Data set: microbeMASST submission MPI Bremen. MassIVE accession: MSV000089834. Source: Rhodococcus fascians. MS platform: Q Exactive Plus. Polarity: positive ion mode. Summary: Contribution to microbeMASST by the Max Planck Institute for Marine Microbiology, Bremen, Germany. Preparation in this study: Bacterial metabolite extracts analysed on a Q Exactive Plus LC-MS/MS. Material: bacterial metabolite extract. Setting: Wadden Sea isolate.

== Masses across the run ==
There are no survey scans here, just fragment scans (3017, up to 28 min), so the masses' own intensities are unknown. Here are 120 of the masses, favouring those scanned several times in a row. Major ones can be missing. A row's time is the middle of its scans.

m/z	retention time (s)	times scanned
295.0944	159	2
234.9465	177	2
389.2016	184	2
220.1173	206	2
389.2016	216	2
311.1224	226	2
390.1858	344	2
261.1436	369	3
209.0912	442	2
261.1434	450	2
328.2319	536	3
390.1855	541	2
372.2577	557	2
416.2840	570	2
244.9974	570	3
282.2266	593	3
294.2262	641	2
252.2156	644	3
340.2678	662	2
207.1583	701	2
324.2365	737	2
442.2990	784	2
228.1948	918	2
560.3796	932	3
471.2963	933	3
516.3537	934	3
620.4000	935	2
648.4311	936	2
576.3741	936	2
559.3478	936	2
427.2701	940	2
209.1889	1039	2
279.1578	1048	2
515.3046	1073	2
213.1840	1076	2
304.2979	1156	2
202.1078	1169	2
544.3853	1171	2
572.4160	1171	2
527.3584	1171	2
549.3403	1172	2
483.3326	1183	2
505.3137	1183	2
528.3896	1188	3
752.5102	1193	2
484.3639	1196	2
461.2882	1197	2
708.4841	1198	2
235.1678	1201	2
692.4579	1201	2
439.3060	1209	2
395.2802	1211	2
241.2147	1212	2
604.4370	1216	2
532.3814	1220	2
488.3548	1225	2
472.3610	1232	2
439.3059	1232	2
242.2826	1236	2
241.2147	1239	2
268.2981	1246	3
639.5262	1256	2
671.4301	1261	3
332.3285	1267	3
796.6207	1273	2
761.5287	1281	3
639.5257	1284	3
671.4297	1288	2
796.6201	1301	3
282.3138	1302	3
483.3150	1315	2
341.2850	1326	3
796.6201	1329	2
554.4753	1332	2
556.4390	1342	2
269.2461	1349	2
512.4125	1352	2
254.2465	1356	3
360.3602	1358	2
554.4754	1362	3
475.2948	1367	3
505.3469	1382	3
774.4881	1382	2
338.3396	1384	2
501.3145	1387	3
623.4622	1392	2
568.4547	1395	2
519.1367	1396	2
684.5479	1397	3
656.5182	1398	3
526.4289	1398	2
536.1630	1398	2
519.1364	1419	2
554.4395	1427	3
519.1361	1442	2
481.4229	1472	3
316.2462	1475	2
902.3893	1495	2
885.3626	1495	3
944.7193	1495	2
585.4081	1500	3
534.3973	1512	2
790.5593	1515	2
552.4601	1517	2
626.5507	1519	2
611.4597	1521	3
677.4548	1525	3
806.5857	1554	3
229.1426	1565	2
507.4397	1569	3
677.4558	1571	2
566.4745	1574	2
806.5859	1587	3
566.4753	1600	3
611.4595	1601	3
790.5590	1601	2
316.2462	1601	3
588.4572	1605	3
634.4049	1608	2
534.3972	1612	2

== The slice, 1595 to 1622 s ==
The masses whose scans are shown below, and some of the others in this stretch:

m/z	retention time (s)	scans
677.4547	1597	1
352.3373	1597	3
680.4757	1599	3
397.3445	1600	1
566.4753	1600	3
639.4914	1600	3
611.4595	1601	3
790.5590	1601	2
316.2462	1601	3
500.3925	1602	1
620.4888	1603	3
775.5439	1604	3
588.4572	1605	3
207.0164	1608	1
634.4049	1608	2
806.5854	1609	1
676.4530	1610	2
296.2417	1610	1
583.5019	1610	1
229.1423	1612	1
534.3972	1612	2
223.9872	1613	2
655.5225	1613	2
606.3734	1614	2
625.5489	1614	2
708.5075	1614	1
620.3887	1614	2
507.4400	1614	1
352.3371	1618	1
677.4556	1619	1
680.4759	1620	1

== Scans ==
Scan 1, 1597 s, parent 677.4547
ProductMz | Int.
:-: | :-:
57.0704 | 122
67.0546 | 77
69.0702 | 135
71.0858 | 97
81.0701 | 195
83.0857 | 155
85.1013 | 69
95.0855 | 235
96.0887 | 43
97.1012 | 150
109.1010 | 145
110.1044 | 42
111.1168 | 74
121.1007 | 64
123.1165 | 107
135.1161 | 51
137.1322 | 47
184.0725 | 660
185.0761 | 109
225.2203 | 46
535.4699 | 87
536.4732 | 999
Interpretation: Low-mass fragments fit 135.1161 C10H15+, 121.1007 C9H13+, 111.1168 C8H15+, 109.1010 C8H13+, 97.1012 C7H13+, 95.0855 C7H11+, 85.1013 C6H13+, 83.0857 C6H11+, 81.0701 C6H9+, 71.0858 C5H11+, 69.0702 C5H9+, 67.0546 C5H7+, 57.0704 C4H9+.

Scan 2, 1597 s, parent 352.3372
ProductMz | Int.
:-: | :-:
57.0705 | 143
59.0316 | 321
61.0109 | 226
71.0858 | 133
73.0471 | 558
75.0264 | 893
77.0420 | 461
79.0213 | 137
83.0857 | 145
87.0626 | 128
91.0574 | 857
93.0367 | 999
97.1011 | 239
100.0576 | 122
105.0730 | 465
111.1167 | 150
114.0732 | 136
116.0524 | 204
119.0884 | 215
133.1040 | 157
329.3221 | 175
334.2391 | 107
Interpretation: Low-mass fragments fit 111.1167 C8H15+, 97.1011 C7H13+, 83.0857 C6H11+, 71.0858 C5H11+, 57.0705 C4H9+.

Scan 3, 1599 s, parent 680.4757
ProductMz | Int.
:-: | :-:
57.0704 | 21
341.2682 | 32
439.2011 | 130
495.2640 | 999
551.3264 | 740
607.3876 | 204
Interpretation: Tentatively Tris(2,4-di-tert-butylphenyl)phosphate, CC(C)(C)c1ccc(OP(=O)(Oc2ccc(C(C)(C)C)cc2C(C)(C)C)Oc2ccc(C(C)(C)C)cc2C(C)(C)C)c(C(C)(C)C)c1 (C42H63O4P, [M+NH4]+). Likely class: Organic phosphoric acids and derivatives.
Assigned peaks: 439.2011 = C26H32O4P+; 495.2640 = C30H40O4P+; 551.3264 = C34H48O4P+; 607.3876 = C38H56O4P+ loss of C4H11N
Possible structures for C42H63O4P [M+NH4]+ (probability): Tris(2,4-di-tert-butylphenyl)phosphate, CC(C)(C)c1ccc(OP(=O)(Oc2ccc(C(C)(C)C)cc2C(C)(C)C)Oc2ccc(C(C)(C)C)cc2C(C)(C)C)c(C(C)(C)C)c1 (64%); none of these (36%)

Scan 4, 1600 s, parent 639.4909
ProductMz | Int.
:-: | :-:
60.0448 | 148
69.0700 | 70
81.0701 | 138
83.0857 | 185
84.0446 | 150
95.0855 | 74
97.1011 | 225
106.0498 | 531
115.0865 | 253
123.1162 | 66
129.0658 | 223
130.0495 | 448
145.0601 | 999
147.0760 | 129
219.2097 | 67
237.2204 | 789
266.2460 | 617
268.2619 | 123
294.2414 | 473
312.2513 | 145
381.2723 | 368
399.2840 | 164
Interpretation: C36H67N2O7+; most likely C36H66N2O7 as [M+H]+. No structure assigned. Likely class: Carboxylic acids and derivatives.
Assigned peaks: 60.0448 = C2H6NO+; 69.0700 = C5H9+; 81.0701 = C6H9+; 83.0857 = C6H11+; 84.0446 = C4H6NO+; 95.0855 = C7H11+; 97.1011 = C7H13+; 106.0498 = C3H8NO3+; 115.0865 = C5H11N2O+; 129.0658 = C5H9N2O2+; 130.0495 = C5H8NO3+; 145.0601 = C5H9N2O3+; 147.0760 = C5H11N2O3+; 219.2097 = C16H27+; 237.2204 = C16H29O+; 268.2619 = C17H34NO+; 294.2414 = C18H32NO2+; 399.2840 = C21H39N2O5+
Possible structures for C36H66N2O7 [M+H]+ (probability): CC(C)CCCCCCCC=CCCC(=O)OC(CCCCCCCCCCC(C)C)CC(=O)NCC(=O)NC(CO)C(=O)O (19%); CCCCCC=CCCCCCCCC(=O)OC(CCCCCCCC)CCCCCCC(=O)NCC(=O)NC(CO)C(=O)O (12%); none of these (69%)

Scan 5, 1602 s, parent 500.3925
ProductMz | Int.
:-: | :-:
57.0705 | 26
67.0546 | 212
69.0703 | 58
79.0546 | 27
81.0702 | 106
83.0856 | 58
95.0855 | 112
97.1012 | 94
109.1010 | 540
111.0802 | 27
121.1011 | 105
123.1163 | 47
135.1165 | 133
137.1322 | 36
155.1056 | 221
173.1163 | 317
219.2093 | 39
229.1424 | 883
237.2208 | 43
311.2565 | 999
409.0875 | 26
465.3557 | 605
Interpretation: C28H54NO6+; most likely C28H50O6 as [M+NH4]+. No structure assigned. Likely class: Glycerolipids.
Assigned peaks: 67.0546 = C5H7+; 69.0703 = C5H9+; 81.0702 = C6H9+; 83.0856 = C6H11+; 95.0855 = C7H11+; 97.1012 = C7H13+; 109.1010 = C8H13+; 121.1011 = C9H13+; 135.1165 = C10H15+; 155.1056 = C9H15O2+; 173.1163 = C9H17O3+; 229.1424 = C12H21O4+; 237.2208 = C16H29O+; 311.2565 = C19H35O3+; 465.3557 = C28H49O5+ loss of H2O + NH3

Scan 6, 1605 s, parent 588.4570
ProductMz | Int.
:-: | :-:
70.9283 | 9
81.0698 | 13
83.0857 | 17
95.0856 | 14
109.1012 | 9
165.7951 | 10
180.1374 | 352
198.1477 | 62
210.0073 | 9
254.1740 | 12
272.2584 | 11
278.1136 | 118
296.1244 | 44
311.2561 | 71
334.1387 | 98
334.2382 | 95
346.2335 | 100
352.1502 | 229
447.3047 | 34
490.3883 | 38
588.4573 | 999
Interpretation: C34H63NNaO5+; most likely C34H63NO5 as [M+Na]+. No structure assigned. Likely class: Carboxylic acids and derivatives. This ion alone may not settle the call.
Assigned peaks: 83.0857 = C6H11+; 95.0856 = C7H11+; 180.1374 = C11H18NO+; 198.1477 = C11H20NO2+; 311.2561 = C17H36NaO3+; 334.2382 = C20H32NO3+; 346.2335 = C19H33NNaO3+; 490.3883 = C30H52NO4+; 588.4573 = C34H63NNaO5+ (precursor)

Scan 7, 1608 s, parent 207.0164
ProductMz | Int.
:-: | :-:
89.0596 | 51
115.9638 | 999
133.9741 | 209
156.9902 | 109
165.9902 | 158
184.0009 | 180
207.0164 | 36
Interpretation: Reads as inorganic or metal-containing ion.

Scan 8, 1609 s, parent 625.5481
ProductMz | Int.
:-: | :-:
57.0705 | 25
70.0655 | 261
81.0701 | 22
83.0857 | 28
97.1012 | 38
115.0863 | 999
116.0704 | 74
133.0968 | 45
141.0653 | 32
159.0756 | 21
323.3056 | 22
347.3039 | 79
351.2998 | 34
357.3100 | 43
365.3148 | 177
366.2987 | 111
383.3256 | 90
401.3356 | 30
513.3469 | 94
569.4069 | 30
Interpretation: C37H73N2O5+; most likely C37H72N2O5 as [M+H]+. No structure assigned. Likely class: Carboxylic acids and derivatives.
Assigned peaks: 70.0655 = C4H8N+; 115.0863 = C5H11N2O+; 116.0704 = C5H10NO2+; 133.0968 = C5H13N2O2+; 357.3100 = C20H41N2O3+; 365.3148 = C22H41N2O2+; 366.2987 = C22H40NO3+; 383.3256 = C22H43N2O3+
Possible structures for C37H72N2O5 [M+H]+ (probability): Ornithine-containing lipid, CC(C)CCCCCCCCCCCC(=O)OC(CCCCCCCCCCCC(C)C)CC(=O)NC(CCCN)C(=O)O (15%); CCCCCCCCCCCCCCC(CC(=O)NC(CCCN)C(=O)O)OC(=O)CCCCCCCCCCCC(C)C (in silico) (6%); CCCCCCCCCCCCCCC(=O)OC(CCCCCCCCCCCCCC)CC(=O)NC(CCCN)C(=O)O (in silico) (3%); none of these (76%)

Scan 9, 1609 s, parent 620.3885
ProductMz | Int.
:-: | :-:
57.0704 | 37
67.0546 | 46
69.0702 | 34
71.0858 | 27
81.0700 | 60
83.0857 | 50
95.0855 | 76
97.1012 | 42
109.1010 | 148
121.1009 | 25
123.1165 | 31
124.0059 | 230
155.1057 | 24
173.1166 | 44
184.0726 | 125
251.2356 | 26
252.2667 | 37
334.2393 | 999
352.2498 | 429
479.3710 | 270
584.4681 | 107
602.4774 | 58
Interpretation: The ion is C31H59NO9P+. A better scan would help confirm this.

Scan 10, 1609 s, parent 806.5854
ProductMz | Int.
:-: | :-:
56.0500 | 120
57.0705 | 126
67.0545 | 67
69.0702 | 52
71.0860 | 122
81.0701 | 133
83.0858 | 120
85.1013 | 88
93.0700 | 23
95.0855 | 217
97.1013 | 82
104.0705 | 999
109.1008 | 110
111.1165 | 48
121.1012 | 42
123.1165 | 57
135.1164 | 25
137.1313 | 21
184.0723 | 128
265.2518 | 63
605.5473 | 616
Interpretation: A weak lead: PS 37:0, C43H84NO10P, [M+H]+.
Assigned peaks: 56.0500 = C3H6N+; 57.0705 = C4H9+; 67.0545 = C5H7+; 69.0702 = C5H9+; 71.0860 = C5H11+; 81.0701 = C6H9+; 83.0858 = C6H11+; 85.1013 = C6H13+; 95.0855 = C7H11+; 97.1013 = C7H13+; 104.0705 = C4H10NO2+; 109.1008 = C8H13+; 111.1165 = C8H15+; 121.1012 = C9H13+; 184.0723 = C5H15NO4P+; 265.2518 = C18H33O+; 605.5473 = C39H73O4+

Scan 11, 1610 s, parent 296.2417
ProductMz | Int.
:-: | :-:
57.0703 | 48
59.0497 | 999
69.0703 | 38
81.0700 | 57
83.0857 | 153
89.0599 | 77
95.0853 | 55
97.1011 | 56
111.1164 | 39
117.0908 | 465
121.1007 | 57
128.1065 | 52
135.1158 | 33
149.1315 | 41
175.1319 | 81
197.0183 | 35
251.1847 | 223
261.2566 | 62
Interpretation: Ion formula probably C14H34NO5+.
Assigned peaks: 57.0703 = C4H9+; 59.0497 = C3H7O+; 81.0700 = C6H9+; 83.0857 = C6H11+; 89.0599 = C4H9O2+; 95.0853 = C7H11+; 97.1011 = C7H13+; 117.0908 = C6H13O2+; 121.1007 = C9H13+; 149.1315 = C11H17+; 251.1847 = C12H27O5+ loss of C2H7N
Possible structures for C14H30O5 [M+NH4]+ (probability): CCOCC(C)OCC(C)OCC(C)OCC(C)O (27%); 2-[2-[2-(2-ethoxypropoxy)propoxy]propoxy]propan-1-ol, CCOC(C)COC(C)COC(C)COC(C)CO (8%); CCOCCCOCCCOCCCOCCCO (in silico) (3%); none of these (62%)

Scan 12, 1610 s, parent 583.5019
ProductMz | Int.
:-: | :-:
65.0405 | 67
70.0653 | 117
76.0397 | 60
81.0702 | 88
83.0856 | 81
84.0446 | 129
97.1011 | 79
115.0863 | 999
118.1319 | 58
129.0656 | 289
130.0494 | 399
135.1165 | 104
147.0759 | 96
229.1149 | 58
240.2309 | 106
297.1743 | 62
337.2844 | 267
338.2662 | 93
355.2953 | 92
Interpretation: Appears at about the same time as scan 6, and the two masses fit one molecule, C34H63NO5, as [M+Na]+ there and [M+NH4]+ here. The ion is then C34H67N2O5+.
Assigned peaks: 70.0653 = C4H8N+; 76.0397 = C2H6NO2+; 81.0702 = C6H9+; 83.0856 = C6H11+; 84.0446 = C4H6NO+; 97.1011 = C7H13+; 115.0863 = C5H11N2O+; 129.0656 = C5H9N2O2+; 130.0494 = C5H8NO3+; 135.1165 = C10H15+; 147.0759 = C5H11N2O3+; 240.2309 = C15H30NO+; 337.2844 = C20H37N2O2+; 355.2953 = C20H39N2O3+
Possible structures for C34H66N2O5 [M+H]+ (probability): 5-amino-2-(7-nonadecanoyloxydecanoylamino)pentanoic acid, CCCCCCCCCCCCCCCCCCC(=O)OC(CCC)CCCCCC(=O)NC(CCCN)C(=O)O (16%); 5-amino-2-(9-decanoyloxynonadecanoylamino)pentanoic acid, CCCCCCCCCCC(CCCCCCCC(=O)NC(CCCN)C(=O)O)OC(=O)CCCCCCCCC (11%); 5-amino-2-(9-undecanoyloxyoctadecanoylamino)pentanoic acid, CCCCCCCCCCC(=O)OC(CCCCCCCCC)CCCCCCCC(=O)NC(CCCN)C(=O)O (9%); 5-amino-2-(9-dodecanoyloxyheptadecanoylamino)pentanoic acid, CCCCCCCCCCCC(=O)OC(CCCCCCCC)CCCCCCCC(=O)NC(CCCN)C(=O)O (5%); 5-amino-2-(7-octadecanoyloxyundecanoylamino)pentanoic acid, CCCCCCCCCCCCCCCCCC(=O)OC(CCCC)CCCCCC(=O)NC(CCCN)C(=O)O (5%); none of these (54%)

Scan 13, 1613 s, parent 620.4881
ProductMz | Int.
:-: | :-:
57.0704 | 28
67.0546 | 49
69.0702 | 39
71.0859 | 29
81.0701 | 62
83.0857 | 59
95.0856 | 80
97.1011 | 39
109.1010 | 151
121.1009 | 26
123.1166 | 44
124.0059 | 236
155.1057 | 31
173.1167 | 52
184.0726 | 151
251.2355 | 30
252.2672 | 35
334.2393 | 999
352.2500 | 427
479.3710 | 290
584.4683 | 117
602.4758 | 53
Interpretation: Tentatively Sulfobacin A, CC(C)CCCCCCCCCCCC(O)CC(=O)NC(CS(=O)(=O)O)C(O)CCCCCCCCCCCC(C)C or a related isomer (C34H69NO6S, [M+H]+). Likely class: Fatty Acyls.
Assigned peaks: 67.0546 = C5H7+; 81.0701 = C6H9+; 83.0857 = C6H11+; 95.0856 = C7H11+; 109.1010 = C8H13+; 124.0059 = C2H6NO3S+; 173.1167 = C9H17O3+; 334.2393 = C17H36NO3S+; 352.2500 = C17H38NO4S+; 584.4683 = C34H66NO4S+ loss of 2 H2O

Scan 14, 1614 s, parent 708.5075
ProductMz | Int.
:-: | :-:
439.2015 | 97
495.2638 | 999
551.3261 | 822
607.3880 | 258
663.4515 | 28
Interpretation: Candidate ion formulas, none certain: C44H71NO4P+, score 0.09.

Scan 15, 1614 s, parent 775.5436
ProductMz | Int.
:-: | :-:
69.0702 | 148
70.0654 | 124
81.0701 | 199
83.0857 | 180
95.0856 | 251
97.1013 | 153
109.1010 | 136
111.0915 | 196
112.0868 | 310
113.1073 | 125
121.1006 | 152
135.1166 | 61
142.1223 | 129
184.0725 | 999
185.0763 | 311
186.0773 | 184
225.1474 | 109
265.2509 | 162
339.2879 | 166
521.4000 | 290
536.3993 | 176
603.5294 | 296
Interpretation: Low-mass fragments fit 142.1223 C8H16NO+, 135.1166 C10H15+, 121.1006 C9H13+, 113.1073 C6H13N2+, 112.0868 C5H10N3+, 111.0915 C6H11N2+, 109.1010 C8H13+, 97.1013 C7H13+, 95.0856 C7H11+, 83.0857 C6H11+, 81.0701 C6H9+, 70.0654 C4H8N+, 69.0702 C5H9+.

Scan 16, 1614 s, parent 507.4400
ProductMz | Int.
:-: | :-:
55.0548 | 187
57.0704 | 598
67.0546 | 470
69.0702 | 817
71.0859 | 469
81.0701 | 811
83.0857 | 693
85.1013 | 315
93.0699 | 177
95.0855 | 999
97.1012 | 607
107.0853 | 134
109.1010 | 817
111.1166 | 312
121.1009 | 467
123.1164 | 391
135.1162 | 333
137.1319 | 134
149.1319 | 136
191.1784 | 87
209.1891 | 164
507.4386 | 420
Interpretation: Ion formula probably C32H59O4+. May be an in-source fragment.
Assigned peaks: 55.0548 = C4H7+; 57.0704 = C4H9+; 67.0546 = C5H7+; 69.0702 = C5H9+; 71.0859 = C5H11+; 81.0701 = C6H9+; 83.0857 = C6H11+; 85.1013 = C6H13+; 93.0699 = C7H9+; 95.0855 = C7H11+; 97.1012 = C7H13+; 107.0853 = C8H11+; 109.1010 = C8H13+; 111.1166 = C8H15+; 121.1009 = C9H13+; 135.1162 = C10H15+; 137.1319 = C10H17+; 149.1319 = C11H17+; 191.1784 = C14H23+; 209.1891 = C14H25O+; 507.4386 = C32H59O4+ (precursor)

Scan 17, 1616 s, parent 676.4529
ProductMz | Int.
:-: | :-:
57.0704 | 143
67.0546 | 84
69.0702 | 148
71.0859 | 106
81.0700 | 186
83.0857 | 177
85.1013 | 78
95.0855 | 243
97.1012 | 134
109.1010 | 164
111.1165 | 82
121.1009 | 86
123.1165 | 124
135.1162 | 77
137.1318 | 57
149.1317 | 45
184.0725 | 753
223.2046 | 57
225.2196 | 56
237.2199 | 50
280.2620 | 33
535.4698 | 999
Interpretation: Low-mass fragments fit 137.1318 C10H17+, 135.1162 C10H15+, 121.1009 C9H13+, 111.1165 C8H15+, 109.1010 C8H13+, 97.1012 C7H13+, 95.0855 C7H11+, 85.1013 C6H13+, 83.0857 C6H11+, 81.0700 C6H9+, 71.0859 C5H11+, 69.0702 C5H9+, 67.0546 C5H7+, 57.0704 C4H9+.

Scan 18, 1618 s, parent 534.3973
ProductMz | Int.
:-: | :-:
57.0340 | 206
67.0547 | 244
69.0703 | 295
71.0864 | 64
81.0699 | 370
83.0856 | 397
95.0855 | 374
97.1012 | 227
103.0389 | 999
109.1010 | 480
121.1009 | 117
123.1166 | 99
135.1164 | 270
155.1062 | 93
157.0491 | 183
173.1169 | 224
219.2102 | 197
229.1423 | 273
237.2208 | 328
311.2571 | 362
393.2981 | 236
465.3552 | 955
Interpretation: Ion formula probably C28H56NO8+.
Assigned peaks: 57.0340 = C3H5O+; 67.0547 = C5H7+; 69.0703 = C5H9+; 71.0864 = C5H11+; 81.0699 = C6H9+; 83.0856 = C6H11+; 95.0855 = C7H11+; 97.1012 = C7H13+; 103.0389 = C4H7O3+; 109.1010 = C8H13+; 121.1009 = C9H13+; 135.1164 = C10H15+; 155.1062 = C9H15O2+; 157.0491 = C7H9O4+; 173.1169 = C9H17O3+; 219.2102 = C16H27+; 229.1423 = C12H21O4+; 237.2208 = C16H29O+; 311.2571 = C19H35O3+

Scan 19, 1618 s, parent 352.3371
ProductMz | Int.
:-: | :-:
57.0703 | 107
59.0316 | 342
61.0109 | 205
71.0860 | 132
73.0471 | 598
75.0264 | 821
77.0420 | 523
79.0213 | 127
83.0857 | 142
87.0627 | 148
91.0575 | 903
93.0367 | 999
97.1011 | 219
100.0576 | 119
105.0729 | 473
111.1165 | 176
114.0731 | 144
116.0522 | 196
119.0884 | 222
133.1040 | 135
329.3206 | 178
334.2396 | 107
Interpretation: Low-mass fragments fit 111.1165 C8H15+, 97.1011 C7H13+, 83.0857 C6H11+, 71.0860 C5H11+, 57.0703 C4H9+.

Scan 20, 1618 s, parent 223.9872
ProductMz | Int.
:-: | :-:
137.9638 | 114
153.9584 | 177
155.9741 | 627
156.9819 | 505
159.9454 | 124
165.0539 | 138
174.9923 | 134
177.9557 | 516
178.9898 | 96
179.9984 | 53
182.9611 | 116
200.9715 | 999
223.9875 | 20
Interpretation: Reads as inorganic or metal-containing ion.

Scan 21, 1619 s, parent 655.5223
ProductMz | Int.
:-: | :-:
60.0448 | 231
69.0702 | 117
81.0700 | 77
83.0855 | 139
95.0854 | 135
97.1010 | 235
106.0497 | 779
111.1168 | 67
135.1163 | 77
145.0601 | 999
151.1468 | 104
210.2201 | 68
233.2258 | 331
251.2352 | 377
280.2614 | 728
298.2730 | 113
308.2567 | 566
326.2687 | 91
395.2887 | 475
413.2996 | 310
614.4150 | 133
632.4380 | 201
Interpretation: C37H71N2O7+; most likely C37H70N2O7 as [M+H]+. No structure assigned.
Assigned peaks: 60.0448 = C2H6NO+; 69.0702 = C5H9+; 81.0700 = C6H9+; 83.0855 = C6H11+; 95.0854 = C7H11+; 97.1010 = C7H13+; 106.0497 = C3H8NO3+; 111.1168 = C8H15+; 135.1163 = C10H15+; 145.0601 = C5H9N2O3+; 233.2258 = C17H29+; 298.2730 = C18H36NO2+; 308.2567 = C19H34NO2+; 326.2687 = C19H36NO3+; 395.2887 = C22H39N2O4+; 413.2996 = C22H41N2O5+

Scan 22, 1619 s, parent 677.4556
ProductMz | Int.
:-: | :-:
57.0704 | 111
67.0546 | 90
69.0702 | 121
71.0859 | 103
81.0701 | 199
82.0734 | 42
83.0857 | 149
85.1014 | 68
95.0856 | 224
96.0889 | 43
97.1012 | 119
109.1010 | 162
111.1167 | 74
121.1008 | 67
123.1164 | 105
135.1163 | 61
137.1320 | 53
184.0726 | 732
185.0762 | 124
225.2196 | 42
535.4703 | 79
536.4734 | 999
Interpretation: Low-mass fragments fit 137.1320 C10H17+, 135.1163 C10H15+, 121.1008 C9H13+, 111.1167 C8H15+, 109.1010 C8H13+, 97.1012 C7H13+, 95.0856 C7H11+, 85.1014 C6H13+, 83.0857 C6H11+, 81.0701 C6H9+, 71.0859 C5H11+, 69.0702 C5H9+, 67.0546 C5H7+, 57.0704 C4H9+.

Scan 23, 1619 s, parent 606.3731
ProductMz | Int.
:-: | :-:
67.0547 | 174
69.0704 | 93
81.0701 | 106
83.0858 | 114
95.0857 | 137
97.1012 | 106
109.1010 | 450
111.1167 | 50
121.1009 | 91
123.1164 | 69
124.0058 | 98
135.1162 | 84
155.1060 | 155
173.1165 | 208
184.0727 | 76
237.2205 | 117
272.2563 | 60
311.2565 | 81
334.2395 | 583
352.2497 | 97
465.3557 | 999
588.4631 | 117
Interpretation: Ion formula probably C30H57NO9P+.
Assigned peaks: 67.0547 = C5H7+; 69.0704 = C5H9+; 81.0701 = C6H9+; 83.0858 = C6H11+; 95.0857 = C7H11+; 97.1012 = C7H13+; 109.1010 = C8H13+; 111.1167 = C8H15+; 121.1009 = C9H13+; 135.1162 = C10H15+; 155.1060 = C9H15O2+; 173.1165 = C9H17O3+; 184.0727 = C5H15NO4P+; 237.2205 = C16H29O+; 311.2565 = C19H35O3+; 465.3557 = C28H49O5+

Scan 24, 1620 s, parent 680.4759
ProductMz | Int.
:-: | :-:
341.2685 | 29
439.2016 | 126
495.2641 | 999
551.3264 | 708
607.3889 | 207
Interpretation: Tentatively Tris(2,4-di-tert-butylphenyl)phosphate, CC(C)(C)c1ccc(OP(=O)(Oc2ccc(C(C)(C)C)cc2C(C)(C)C)Oc2ccc(C(C)(C)C)cc2C(C)(C)C)c(C(C)(C)C)c1 (C42H63O4P, [M+NH4]+). Likely class: Organic phosphoric acids and derivatives.
Assigned peaks: 439.2016 = C26H32O4P+; 495.2641 = C30H40O4P+; 551.3264 = C34H48O4P+; 607.3889 = C38H56O4P+ loss of C4H11N
Possible structures for C42H63O4P [M+NH4]+ (probability): Tris(2,4-di-tert-butylphenyl)phosphate, CC(C)(C)c1ccc(OP(=O)(Oc2ccc(C(C)(C)C)cc2C(C)(C)C)Oc2ccc(C(C)(C)C)cc2C(C)(C)C)c(C(C)(C)C)c1 (63%); none of these (37%)

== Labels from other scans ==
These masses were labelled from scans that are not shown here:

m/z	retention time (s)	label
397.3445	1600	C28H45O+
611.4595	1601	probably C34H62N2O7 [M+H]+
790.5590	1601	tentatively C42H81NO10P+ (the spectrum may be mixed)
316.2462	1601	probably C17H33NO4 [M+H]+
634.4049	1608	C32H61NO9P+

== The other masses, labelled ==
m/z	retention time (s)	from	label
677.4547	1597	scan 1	unknown
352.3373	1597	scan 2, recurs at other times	unknown (perhaps background, or a peak's tail)
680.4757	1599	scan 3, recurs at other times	tentatively Tris(2,4-di-tert-butylphenyl)phosphate, C42H63O4P [M+NH4]+, usually a lab contaminant (perhaps background, or a peak's tail)
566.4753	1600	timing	probably [M+H]+ of the molecule that gives 588.4572 (C34H63NO5)
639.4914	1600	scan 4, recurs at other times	probably C36H66N2O7 [M+H]+ (perhaps background, or a peak's tail)
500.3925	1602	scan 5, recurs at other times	probably C28H50O6 [M+NH4]+ (perhaps background, or a peak's tail)
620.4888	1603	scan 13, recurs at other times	tentatively Sulfobacin A or an isomer, C34H69NO6S [M+H]+ (perhaps background, or a peak's tail)
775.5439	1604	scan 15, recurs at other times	unknown (perhaps background, or a peak's tail)
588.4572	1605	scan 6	probably C34H63NO5 [M+Na]+
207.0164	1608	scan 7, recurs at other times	probably an inorganic or metal-containing ion (perhaps background, or a peak's tail)
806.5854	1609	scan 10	tentatively PS 37:0, C43H84NO10P [M+H]+
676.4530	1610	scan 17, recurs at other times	unknown (perhaps background, or a peak's tail)
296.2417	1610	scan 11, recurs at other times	tentatively C14H34NO5+ (perhaps background, or a peak's tail)
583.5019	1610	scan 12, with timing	probably [M+NH4]+ of the molecule that gives 588.4572 (C34H63NO5)
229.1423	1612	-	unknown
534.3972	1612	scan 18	tentatively C28H56NO8+
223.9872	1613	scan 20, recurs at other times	probably an inorganic or metal-containing ion (perhaps background, or a peak's tail)
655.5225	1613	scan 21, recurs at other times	probably C37H70N2O7 [M+H]+ (perhaps background, or a peak's tail)
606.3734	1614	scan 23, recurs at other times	tentatively C30H57NO9P+ (perhaps background, or a peak's tail)
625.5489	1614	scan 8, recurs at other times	probably C37H72N2O5 [M+H]+ (perhaps background, or a peak's tail)
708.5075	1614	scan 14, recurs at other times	unknown (perhaps background, or a peak's tail)
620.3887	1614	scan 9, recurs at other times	probably C31H59NO9P+ (perhaps background, or a peak's tail)
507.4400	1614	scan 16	tentatively C32H59O4+
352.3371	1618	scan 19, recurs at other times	unknown (perhaps background, or a peak's tail)
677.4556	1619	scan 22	unknown
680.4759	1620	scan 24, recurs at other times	tentatively Tris(2,4-di-tert-butylphenyl)phosphate, C42H63O4P [M+NH4]+, usually a lab contaminant (perhaps background, or a peak's tail)

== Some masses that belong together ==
- At 1605 s, 3 masses probably come from one molecule, C34H63NO5: 588.4572 [M+Na]+, 566.4753 [M+H]+ and 583.5019 [M+NH4]+.